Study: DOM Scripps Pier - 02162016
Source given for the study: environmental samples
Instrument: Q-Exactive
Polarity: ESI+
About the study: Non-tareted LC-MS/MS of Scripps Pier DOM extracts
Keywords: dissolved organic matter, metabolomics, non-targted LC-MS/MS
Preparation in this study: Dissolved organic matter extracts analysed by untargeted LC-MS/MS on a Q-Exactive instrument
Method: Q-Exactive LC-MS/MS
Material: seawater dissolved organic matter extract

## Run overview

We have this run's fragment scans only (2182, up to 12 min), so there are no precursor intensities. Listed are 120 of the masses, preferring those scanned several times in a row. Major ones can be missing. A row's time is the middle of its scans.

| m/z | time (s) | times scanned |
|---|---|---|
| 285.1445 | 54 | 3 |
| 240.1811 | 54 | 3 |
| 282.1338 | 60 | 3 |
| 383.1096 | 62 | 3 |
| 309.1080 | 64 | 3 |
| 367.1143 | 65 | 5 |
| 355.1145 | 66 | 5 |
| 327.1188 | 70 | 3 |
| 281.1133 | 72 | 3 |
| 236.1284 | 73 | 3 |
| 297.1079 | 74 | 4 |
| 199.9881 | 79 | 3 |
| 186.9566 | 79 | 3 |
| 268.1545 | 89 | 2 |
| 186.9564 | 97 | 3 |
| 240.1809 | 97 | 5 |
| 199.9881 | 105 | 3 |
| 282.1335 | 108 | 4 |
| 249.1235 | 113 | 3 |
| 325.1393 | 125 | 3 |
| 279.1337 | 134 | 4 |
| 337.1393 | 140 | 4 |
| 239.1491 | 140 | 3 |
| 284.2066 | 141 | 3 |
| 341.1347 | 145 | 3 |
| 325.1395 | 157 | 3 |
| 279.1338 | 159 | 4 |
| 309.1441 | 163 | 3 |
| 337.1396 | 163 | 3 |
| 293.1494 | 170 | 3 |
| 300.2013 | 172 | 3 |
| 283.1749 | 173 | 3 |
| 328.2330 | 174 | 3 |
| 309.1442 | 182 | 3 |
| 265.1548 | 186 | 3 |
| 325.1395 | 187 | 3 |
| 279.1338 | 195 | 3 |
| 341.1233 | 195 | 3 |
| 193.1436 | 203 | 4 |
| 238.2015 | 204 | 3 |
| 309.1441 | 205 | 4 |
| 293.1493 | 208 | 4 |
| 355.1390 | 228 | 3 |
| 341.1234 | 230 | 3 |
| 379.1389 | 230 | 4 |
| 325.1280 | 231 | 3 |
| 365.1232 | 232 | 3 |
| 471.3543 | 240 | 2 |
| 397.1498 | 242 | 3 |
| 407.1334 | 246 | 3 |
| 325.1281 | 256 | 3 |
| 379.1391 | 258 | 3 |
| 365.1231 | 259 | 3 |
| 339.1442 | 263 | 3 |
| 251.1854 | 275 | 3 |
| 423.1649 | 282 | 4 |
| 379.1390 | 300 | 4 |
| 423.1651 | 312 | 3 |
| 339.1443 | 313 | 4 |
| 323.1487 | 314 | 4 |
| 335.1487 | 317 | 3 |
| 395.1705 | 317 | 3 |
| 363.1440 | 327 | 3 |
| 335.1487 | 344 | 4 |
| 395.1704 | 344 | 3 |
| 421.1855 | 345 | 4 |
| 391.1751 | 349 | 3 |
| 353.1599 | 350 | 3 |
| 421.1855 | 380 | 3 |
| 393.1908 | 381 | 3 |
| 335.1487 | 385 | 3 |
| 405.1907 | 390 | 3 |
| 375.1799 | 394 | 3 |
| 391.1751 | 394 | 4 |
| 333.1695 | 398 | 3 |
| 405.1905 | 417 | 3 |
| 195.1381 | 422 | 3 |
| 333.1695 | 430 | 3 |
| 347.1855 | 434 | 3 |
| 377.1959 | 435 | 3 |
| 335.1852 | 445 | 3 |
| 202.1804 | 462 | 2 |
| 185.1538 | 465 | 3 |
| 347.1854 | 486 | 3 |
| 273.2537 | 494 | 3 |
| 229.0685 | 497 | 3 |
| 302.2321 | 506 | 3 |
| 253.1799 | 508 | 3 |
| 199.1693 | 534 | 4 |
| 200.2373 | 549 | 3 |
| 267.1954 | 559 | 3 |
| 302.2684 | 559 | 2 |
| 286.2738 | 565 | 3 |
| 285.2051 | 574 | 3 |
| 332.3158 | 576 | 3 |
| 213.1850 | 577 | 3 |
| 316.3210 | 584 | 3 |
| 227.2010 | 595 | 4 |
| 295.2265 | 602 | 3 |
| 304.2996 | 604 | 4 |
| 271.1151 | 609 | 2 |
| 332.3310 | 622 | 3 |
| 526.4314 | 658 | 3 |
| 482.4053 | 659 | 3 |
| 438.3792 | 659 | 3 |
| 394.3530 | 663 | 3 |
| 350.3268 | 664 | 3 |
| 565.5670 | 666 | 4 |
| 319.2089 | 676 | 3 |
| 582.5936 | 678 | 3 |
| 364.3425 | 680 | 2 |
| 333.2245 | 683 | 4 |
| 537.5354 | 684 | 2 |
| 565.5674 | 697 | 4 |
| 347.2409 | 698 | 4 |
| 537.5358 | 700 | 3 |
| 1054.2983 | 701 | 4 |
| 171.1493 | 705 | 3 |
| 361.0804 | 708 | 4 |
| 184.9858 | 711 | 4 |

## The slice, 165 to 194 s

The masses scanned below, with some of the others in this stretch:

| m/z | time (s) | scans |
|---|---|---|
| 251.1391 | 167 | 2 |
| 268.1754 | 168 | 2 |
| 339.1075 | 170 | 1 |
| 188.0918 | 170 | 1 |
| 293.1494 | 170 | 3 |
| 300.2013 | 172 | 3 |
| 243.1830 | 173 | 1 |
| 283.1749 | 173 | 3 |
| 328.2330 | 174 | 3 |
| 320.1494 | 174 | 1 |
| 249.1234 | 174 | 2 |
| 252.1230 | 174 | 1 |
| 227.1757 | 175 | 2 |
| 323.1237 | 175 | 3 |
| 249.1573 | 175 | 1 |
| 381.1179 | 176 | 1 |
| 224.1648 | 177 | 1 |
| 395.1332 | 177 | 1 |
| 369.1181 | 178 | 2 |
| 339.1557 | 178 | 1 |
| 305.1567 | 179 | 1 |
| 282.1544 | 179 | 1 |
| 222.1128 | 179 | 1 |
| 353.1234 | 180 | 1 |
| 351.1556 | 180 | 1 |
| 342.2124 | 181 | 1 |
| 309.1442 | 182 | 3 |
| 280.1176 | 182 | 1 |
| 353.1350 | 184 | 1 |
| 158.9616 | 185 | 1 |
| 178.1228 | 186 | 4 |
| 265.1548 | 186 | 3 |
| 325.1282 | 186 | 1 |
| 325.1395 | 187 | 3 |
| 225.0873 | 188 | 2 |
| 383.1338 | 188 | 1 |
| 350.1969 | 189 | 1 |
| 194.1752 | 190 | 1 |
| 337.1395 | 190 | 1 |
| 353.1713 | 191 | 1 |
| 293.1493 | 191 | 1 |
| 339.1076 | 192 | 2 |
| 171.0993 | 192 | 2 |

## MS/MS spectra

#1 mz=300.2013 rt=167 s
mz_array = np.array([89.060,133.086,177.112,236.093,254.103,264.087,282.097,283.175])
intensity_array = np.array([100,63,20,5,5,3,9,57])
C12H26O7, seen as [M+NH4]+; assigned to Hexaethylene glycol, OCCOCCOCCOCCOCCOCCO. Confidence 0.94. Class: Organooxygen compounds.
Structure candidates for C12H26O7 [M+NH4]+, most likely first: Hexaethylene glycol, OCCOCCOCCOCCOCCOCCO (0.94) | other (0.06)
Peaks: 283.175: C12H27O7+ (loss of NH3) | 133.086: C6H13O3+ (piece *CCOCCOCCO) | 89.060: C4H9O2+ (piece *CCOCCO)

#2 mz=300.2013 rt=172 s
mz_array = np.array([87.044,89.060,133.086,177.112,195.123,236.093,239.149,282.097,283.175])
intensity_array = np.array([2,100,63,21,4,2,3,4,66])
C12H26O7, seen as [M+NH4]+; assigned to Hexaethylene glycol, OCCOCCOCCOCCOCCOCCO. Confidence 0.95. Class: Organooxygen compounds.
Structure candidates for C12H26O7 [M+NH4]+, most likely first: Hexaethylene glycol, OCCOCCOCCOCCOCCOCCO (0.95) | other (0.05)
Peaks: 283.175: C12H27O7+ (loss of NH3) | 133.086: C6H13O3+ (piece *CCOCCOCCO) | 89.060: C4H9O2+ (piece *CCOCCO)

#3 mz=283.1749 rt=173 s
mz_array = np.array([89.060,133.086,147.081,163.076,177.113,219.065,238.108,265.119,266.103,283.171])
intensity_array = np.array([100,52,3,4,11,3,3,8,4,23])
Appears at about the same time as scan 1, and together they fit one molecule, C12H26O7, as [M+NH4]+ there and [M+H]+ here. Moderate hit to Hexaethylene glycol, OCCOCCOCCOCCOCCOCCO; C12H26O7 as [M+H]+. The formula is firmer than the structure. Class: Organooxygen compounds.
Peaks: 177.113: C8H17O4+ | 133.086: C6H13O3+ | 89.060: C4H9O2+

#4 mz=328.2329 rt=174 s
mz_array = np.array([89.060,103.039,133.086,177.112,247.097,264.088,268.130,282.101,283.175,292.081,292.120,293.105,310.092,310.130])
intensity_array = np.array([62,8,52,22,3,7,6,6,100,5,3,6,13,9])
Likely formula C14H30O7 ([M+NH4]+, ion C14H34NO7+). Confidence 0.96. Class: Organooxygen compounds.
Peaks: 283.175: C12H27O7+ (loss of C2H7N) | 177.112: C8H17O4+ | 133.086: C6H13O3+ | 103.039: C4H7O3+ | 89.060: C4H9O2+

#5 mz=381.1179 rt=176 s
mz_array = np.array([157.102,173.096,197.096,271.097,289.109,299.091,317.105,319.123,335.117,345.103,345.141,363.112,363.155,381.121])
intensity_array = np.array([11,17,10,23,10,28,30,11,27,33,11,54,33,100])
Tentative composition C18H21O9+.

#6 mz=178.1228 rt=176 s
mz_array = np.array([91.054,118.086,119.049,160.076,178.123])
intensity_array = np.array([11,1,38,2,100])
Ion formula C11H16NO+; adduct and structure open. Confidence 1.00.
Structure candidates for C11H16NO [M]+, most likely first: trimethyl(phenacyl)azanium, C[N+](C)(C)CC(=O)c1ccccc1 (0.28) | (2-formylphenyl)methyl-trimethylazanium, C[N+](C)(C)Cc1ccccc1C=O (0.18) | [(E)-2-(4-hydroxyphenyl)ethenyl]-trimethylazanium, C[N+](C)(C)C=Cc1ccc(O)cc1 (0.13) | trimethyl-(4-methylbenzoyl)azanium, Cc1ccc(C(=O)[N+](C)(C)C)cc1 (0.05) | other (0.36)
Peaks: 178.123: precursor | 119.049: C8H7O+ (loss of C3H9N) | 91.054: C7H7+ (loss of C4H9NO)

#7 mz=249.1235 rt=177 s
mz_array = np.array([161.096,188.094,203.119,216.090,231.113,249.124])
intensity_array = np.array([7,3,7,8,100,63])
Likely formula C13H16N2O3 ([M+H]+, ion C13H17N2O3+). Confidence 0.74.
Structure candidates for C13H16N2O3 [M+H]+, most likely first: CC1=C(N2CC2)C(=O)C(CCO)=C(N2CC2)C1=O (0.07) | Cc1c(CO)c2c(n1C)C(=O)C=C(N(C)C)C2=O (0.07) | other (0.86)
Peaks: 249.124: precursor | 231.113: C13H15N2O2+ (loss of H2O) | 203.119: C12H15N2O+ (loss of CH2O2) | 161.096: C11H13O+ (loss of C2H4N2O2)

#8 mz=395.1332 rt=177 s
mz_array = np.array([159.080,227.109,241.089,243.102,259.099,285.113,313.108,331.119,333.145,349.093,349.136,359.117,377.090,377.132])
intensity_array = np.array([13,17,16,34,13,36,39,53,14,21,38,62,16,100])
No confident match or formula.

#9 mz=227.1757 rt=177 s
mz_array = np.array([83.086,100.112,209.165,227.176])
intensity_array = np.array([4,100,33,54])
Ion formula C12H23N2O2+; adduct and structure open. Confidence 1.00.
Peaks: 227.176: precursor | 209.165: C12H21N2O+ (loss of H2O) | 100.112: C6H14N+ | 83.086: C6H11+

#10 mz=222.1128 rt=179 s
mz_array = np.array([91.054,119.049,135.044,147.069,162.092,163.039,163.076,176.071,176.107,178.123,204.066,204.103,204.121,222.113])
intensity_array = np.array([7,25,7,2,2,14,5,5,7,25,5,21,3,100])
Ion formula C12H16NO3+; adduct and structure open. Confidence 1.00.
Peaks: 222.113: precursor | 204.103: C12H14NO2+ (loss of H2O) | 178.123: C11H16NO+ (loss of CO2) | 176.107: C11H14NO+ (loss of CH2O2) | 176.071: C10H10NO2+ (loss of C2H6O) | 163.076: C10H11O2+ (loss of C2H5NO) | 163.039: C9H7O3+ (loss of C3H9N) | 162.092: C10H12NO+ (loss of C2H4O2) | 135.044: C8H7O2+ (loss of C4H9NO) | 119.049: C8H7O+ | 91.054: C7H7+

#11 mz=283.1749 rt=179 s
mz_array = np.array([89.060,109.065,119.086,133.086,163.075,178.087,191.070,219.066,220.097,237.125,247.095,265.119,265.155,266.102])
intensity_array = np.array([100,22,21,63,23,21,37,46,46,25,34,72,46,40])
This mass peaks at the same time as that of scan 1, and the two masses fit one molecule, C12H26O7, as [M+NH4]+ there and [M+H]+ here. From this scan alone: By mass alone: 133.086 C6H13O3+, 89.060 C4H9O2+.

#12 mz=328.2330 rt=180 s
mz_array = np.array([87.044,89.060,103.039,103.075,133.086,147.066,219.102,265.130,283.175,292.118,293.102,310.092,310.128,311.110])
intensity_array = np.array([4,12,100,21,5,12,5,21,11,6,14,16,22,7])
Likely formula C14H30O7 ([M+NH4]+, ion C14H34NO7+). Confidence 0.87. Class: Organooxygen compounds.
Peaks: 283.175: C12H27O7+ (loss of C2H7N) | 147.066: C6H11O4+ | 133.086: C6H13O3+ | 103.075: C5H11O2+ | 103.039: C4H7O3+ | 89.060: C4H9O2+ | 87.044: C4H7O2+

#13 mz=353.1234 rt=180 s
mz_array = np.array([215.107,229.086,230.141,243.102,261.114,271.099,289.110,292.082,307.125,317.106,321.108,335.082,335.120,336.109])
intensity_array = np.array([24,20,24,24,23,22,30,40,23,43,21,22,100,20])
No annotation.

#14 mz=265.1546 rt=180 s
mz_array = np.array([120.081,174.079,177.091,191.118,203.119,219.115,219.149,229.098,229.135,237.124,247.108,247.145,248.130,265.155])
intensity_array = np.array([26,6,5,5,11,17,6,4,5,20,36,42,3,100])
Ion formula C14H21N2O3+; adduct and structure open. Confidence 0.99.
Peaks: 265.155: precursor | 247.145: C14H19N2O2+ (loss of H2O) | 237.124: C12H17N2O3+ (loss of C2H4) | 229.135: C14H17N2O+ (loss of 2 H2O) | 219.149: C13H19N2O+ (loss of CH2O2) | 203.119: C12H15N2O+ (loss of C2H6O2) | 191.118: C11H15N2O+ (loss of C3H6O2) | 177.091: C11H13O2+ (loss of C3H8N2O) | 174.079: C10H10N2O+• | 120.081: C8H10N+

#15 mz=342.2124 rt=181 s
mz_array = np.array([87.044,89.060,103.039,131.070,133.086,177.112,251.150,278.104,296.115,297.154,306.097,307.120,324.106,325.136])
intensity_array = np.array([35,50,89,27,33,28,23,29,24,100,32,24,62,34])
Likely formula C14H28O8 ([M+NH4]+, ion C14H32NO8+). Confidence 0.91.
Peaks: 297.154: C12H25O8+ (loss of C2H7N) | 251.150: C11H23O6+ (loss of C3H9NO2) | 177.112: C8H17O4+ | 133.086: C6H13O3+ | 131.070: C6H11O3+ | 103.039: C4H7O3+ | 89.060: C4H9O2+ | 87.044: C4H7O2+

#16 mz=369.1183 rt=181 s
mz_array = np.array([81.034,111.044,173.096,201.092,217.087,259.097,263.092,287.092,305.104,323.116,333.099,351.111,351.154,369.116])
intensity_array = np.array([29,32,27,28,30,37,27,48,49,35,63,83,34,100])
Precursor loses CH2O2 + H2O to 305.104. By mass alone: 111.044 C6H7O2+, 81.034 C5H5O+.

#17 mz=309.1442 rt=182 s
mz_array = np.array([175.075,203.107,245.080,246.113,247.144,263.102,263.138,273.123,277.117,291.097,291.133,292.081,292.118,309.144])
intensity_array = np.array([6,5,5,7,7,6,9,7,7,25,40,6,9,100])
Ion formula C15H21N2O5+; adduct and structure open.

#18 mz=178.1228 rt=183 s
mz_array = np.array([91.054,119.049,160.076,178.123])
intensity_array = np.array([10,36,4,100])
Ion formula C11H16NO+; adduct and structure open. Confidence 0.99.
Structure candidates for C11H16NO [M]+, most likely first: trimethyl(phenacyl)azanium, C[N+](C)(C)CC(=O)c1ccccc1 (0.19) | [(E)-2-(4-hydroxyphenyl)ethenyl]-trimethylazanium, C[N+](C)(C)C=Cc1ccc(O)cc1 (0.06) | trimethyl-(4-methylbenzoyl)azanium, Cc1ccc(C(=O)[N+](C)(C)C)cc1 (0.06) | (2-formylphenyl)methyl-trimethylazanium, C[N+](C)(C)Cc1ccccc1C=O (0.04) | other (0.65)
Peaks: 178.123: precursor | 119.049: C8H7O+ (loss of C3H9N) | 91.054: C7H7+ (loss of C4H9NO)

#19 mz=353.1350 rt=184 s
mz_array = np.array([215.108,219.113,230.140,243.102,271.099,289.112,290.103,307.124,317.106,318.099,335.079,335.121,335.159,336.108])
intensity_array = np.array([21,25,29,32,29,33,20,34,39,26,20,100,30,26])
Precursor loses H2O + NH3 to 318.099.

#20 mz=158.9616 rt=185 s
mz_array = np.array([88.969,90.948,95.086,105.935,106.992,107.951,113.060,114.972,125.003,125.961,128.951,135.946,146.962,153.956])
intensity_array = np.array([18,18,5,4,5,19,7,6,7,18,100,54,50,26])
Likely salt cluster ion. Confidence 0.80.

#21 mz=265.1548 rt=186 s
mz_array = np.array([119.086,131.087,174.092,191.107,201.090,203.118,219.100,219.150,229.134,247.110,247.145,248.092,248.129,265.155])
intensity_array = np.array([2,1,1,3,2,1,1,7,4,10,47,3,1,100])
Ion formula C14H21N2O3+; adduct and structure open. Confidence 1.00.
Peaks: 265.155: precursor | 247.145: C14H19N2O2+ (loss of H2O) | 229.134: C14H17N2O+ (loss of 2 H2O) | 219.150: C13H19N2O+ (loss of CH2O2) | 191.107: C12H15O2+ (loss of C2H6N2O)

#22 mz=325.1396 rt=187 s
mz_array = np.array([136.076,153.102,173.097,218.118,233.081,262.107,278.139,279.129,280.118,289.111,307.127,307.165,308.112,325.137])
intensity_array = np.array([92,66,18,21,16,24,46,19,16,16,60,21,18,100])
Precursor loses NH3 to 308.112, CH3NO to 280.118. By mass alone: 153.102 C8H13N2O+, 136.076 C8H10NO+.

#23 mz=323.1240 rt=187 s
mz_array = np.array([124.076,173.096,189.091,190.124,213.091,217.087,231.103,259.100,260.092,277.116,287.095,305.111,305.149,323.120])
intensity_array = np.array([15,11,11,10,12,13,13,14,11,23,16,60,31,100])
By mass alone: 124.076 C7H10NO+.

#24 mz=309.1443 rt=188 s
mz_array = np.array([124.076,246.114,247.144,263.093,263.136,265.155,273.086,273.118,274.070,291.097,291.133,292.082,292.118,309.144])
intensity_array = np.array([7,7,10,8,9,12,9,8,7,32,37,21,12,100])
Ion formula C15H21N2O5+; adduct and structure open. This scan alone may not settle the call.

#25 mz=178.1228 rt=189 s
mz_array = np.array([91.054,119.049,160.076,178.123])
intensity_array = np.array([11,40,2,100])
Ion formula C11H16NO+; adduct and structure open. Confidence 1.00.
Structure candidates for C11H16NO [M]+, most likely first: trimethyl(phenacyl)azanium, C[N+](C)(C)CC(=O)c1ccccc1 (0.28) | (2-formylphenyl)methyl-trimethylazanium, C[N+](C)(C)Cc1ccccc1C=O (0.18) | [(E)-2-(4-hydroxyphenyl)ethenyl]-trimethylazanium, C[N+](C)(C)C=Cc1ccc(O)cc1 (0.13) | trimethyl-(4-methylbenzoyl)azanium, Cc1ccc(C(=O)[N+](C)(C)C)cc1 (0.05) | other (0.36)
Peaks: 178.123: precursor | 119.049: C8H7O+ (loss of C3H9N) | 91.054: C7H7+ (loss of C4H9NO)

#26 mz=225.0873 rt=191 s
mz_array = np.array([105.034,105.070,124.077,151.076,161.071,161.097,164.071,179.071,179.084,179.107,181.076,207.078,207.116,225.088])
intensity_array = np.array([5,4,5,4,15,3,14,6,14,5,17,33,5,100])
Likely formula C10H12N2O4 ([M+H]+, ion C10H13N2O4+). Confidence 0.90.
Peaks: 225.088: precursor | 207.078: C10H11N2O3+ (loss of H2O) | 164.071: C9H10NO2+ (loss of CH3NO2) | 161.071: C9H9N2O+ (loss of CH2O2 + H2O) | 151.076: C9H11O2+ (loss of CH2N2O2) | 124.077: C7H10NO+ | 105.070: C8H9+ | 105.034: C7H5O+

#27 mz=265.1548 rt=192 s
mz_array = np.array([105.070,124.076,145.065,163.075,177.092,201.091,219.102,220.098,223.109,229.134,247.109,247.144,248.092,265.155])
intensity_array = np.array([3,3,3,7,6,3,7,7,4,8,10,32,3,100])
Tentative composition C14H21N2O3+. Confidence 0.79.
Peaks: 265.155: precursor | 247.144: C14H19N2O2+ (loss of H2O) | 229.134: C14H17N2O+ (loss of 2 H2O) | 223.109: C11H15N2O3+ (loss of C3H6) | 220.098: C12H14NO3+ (loss of C2H7N) | 219.102: C13H15O3+ (loss of CH6N2) | 201.091: C13H13O2+ | 177.092: C11H13O2+ (loss of C3H8N2O) | 163.075: C10H11O2+ | 145.065: C10H9O+ | 124.076: C7H10NO+ | 105.070: C8H9+

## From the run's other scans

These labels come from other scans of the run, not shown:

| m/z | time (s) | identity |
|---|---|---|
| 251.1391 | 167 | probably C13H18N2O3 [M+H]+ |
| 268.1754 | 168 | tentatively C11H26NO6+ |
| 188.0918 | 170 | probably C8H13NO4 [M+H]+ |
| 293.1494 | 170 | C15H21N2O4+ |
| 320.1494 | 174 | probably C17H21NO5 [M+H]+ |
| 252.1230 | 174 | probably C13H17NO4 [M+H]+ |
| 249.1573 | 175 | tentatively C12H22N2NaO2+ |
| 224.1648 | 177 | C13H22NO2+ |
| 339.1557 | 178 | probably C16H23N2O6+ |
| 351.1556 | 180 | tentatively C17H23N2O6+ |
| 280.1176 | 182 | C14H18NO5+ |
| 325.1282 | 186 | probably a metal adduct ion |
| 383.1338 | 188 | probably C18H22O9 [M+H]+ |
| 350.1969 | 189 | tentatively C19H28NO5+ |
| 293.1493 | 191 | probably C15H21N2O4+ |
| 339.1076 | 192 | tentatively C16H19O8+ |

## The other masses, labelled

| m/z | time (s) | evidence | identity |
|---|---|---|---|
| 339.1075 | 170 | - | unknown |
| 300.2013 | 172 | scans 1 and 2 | Hexaethylene glycol, C12H26O7 [M+NH4]+, usually a lab contaminant |
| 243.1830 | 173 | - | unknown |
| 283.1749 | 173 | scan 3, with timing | probably [M+H]+ of the molecule that gives 300.2013 (Hexaethylene glycol), usually a lab contaminant |
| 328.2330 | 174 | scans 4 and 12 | probably C14H30O7 [M+NH4]+ |
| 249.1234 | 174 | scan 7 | probably C13H16N2O3 [M+H]+ |
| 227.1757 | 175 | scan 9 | C12H23N2O2+ |
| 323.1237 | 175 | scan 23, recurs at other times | unknown (perhaps background, or a peak's tail) |
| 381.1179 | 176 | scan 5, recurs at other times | tentatively C18H21O9+ (perhaps background, or a peak's tail) |
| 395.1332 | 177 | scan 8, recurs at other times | unknown (perhaps background, or a peak's tail) |
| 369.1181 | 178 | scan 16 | unknown |
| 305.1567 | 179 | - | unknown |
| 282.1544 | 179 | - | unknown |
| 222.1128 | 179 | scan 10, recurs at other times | C12H16NO3+ (perhaps background, or a peak's tail) |
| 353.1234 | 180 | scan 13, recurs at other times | unknown (perhaps background, or a peak's tail) |
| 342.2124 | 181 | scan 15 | probably C14H28O8 [M+NH4]+ |
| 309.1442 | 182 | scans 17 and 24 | probably C15H21N2O5+ |
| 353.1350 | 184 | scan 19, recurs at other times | unknown (perhaps background, or a peak's tail) |
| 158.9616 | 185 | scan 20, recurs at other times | probably a salt cluster ion (perhaps background, or a peak's tail) |
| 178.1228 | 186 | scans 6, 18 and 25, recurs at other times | C11H16NO+ (perhaps background, or a peak's tail) |
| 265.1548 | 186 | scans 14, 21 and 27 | C14H21N2O3+ |
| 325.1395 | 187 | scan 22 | unknown |
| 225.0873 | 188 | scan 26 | probably C10H12N2O4 [M+H]+ |
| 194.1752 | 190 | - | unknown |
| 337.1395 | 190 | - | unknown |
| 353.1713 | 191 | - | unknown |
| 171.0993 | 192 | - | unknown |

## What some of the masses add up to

- At 172 s, 2 masses probably come from one molecule, Hexaethylene glycol (C12H26O7), usually a lab contaminant: 300.2013 [M+NH4]+ and 283.1749 [M+H]+.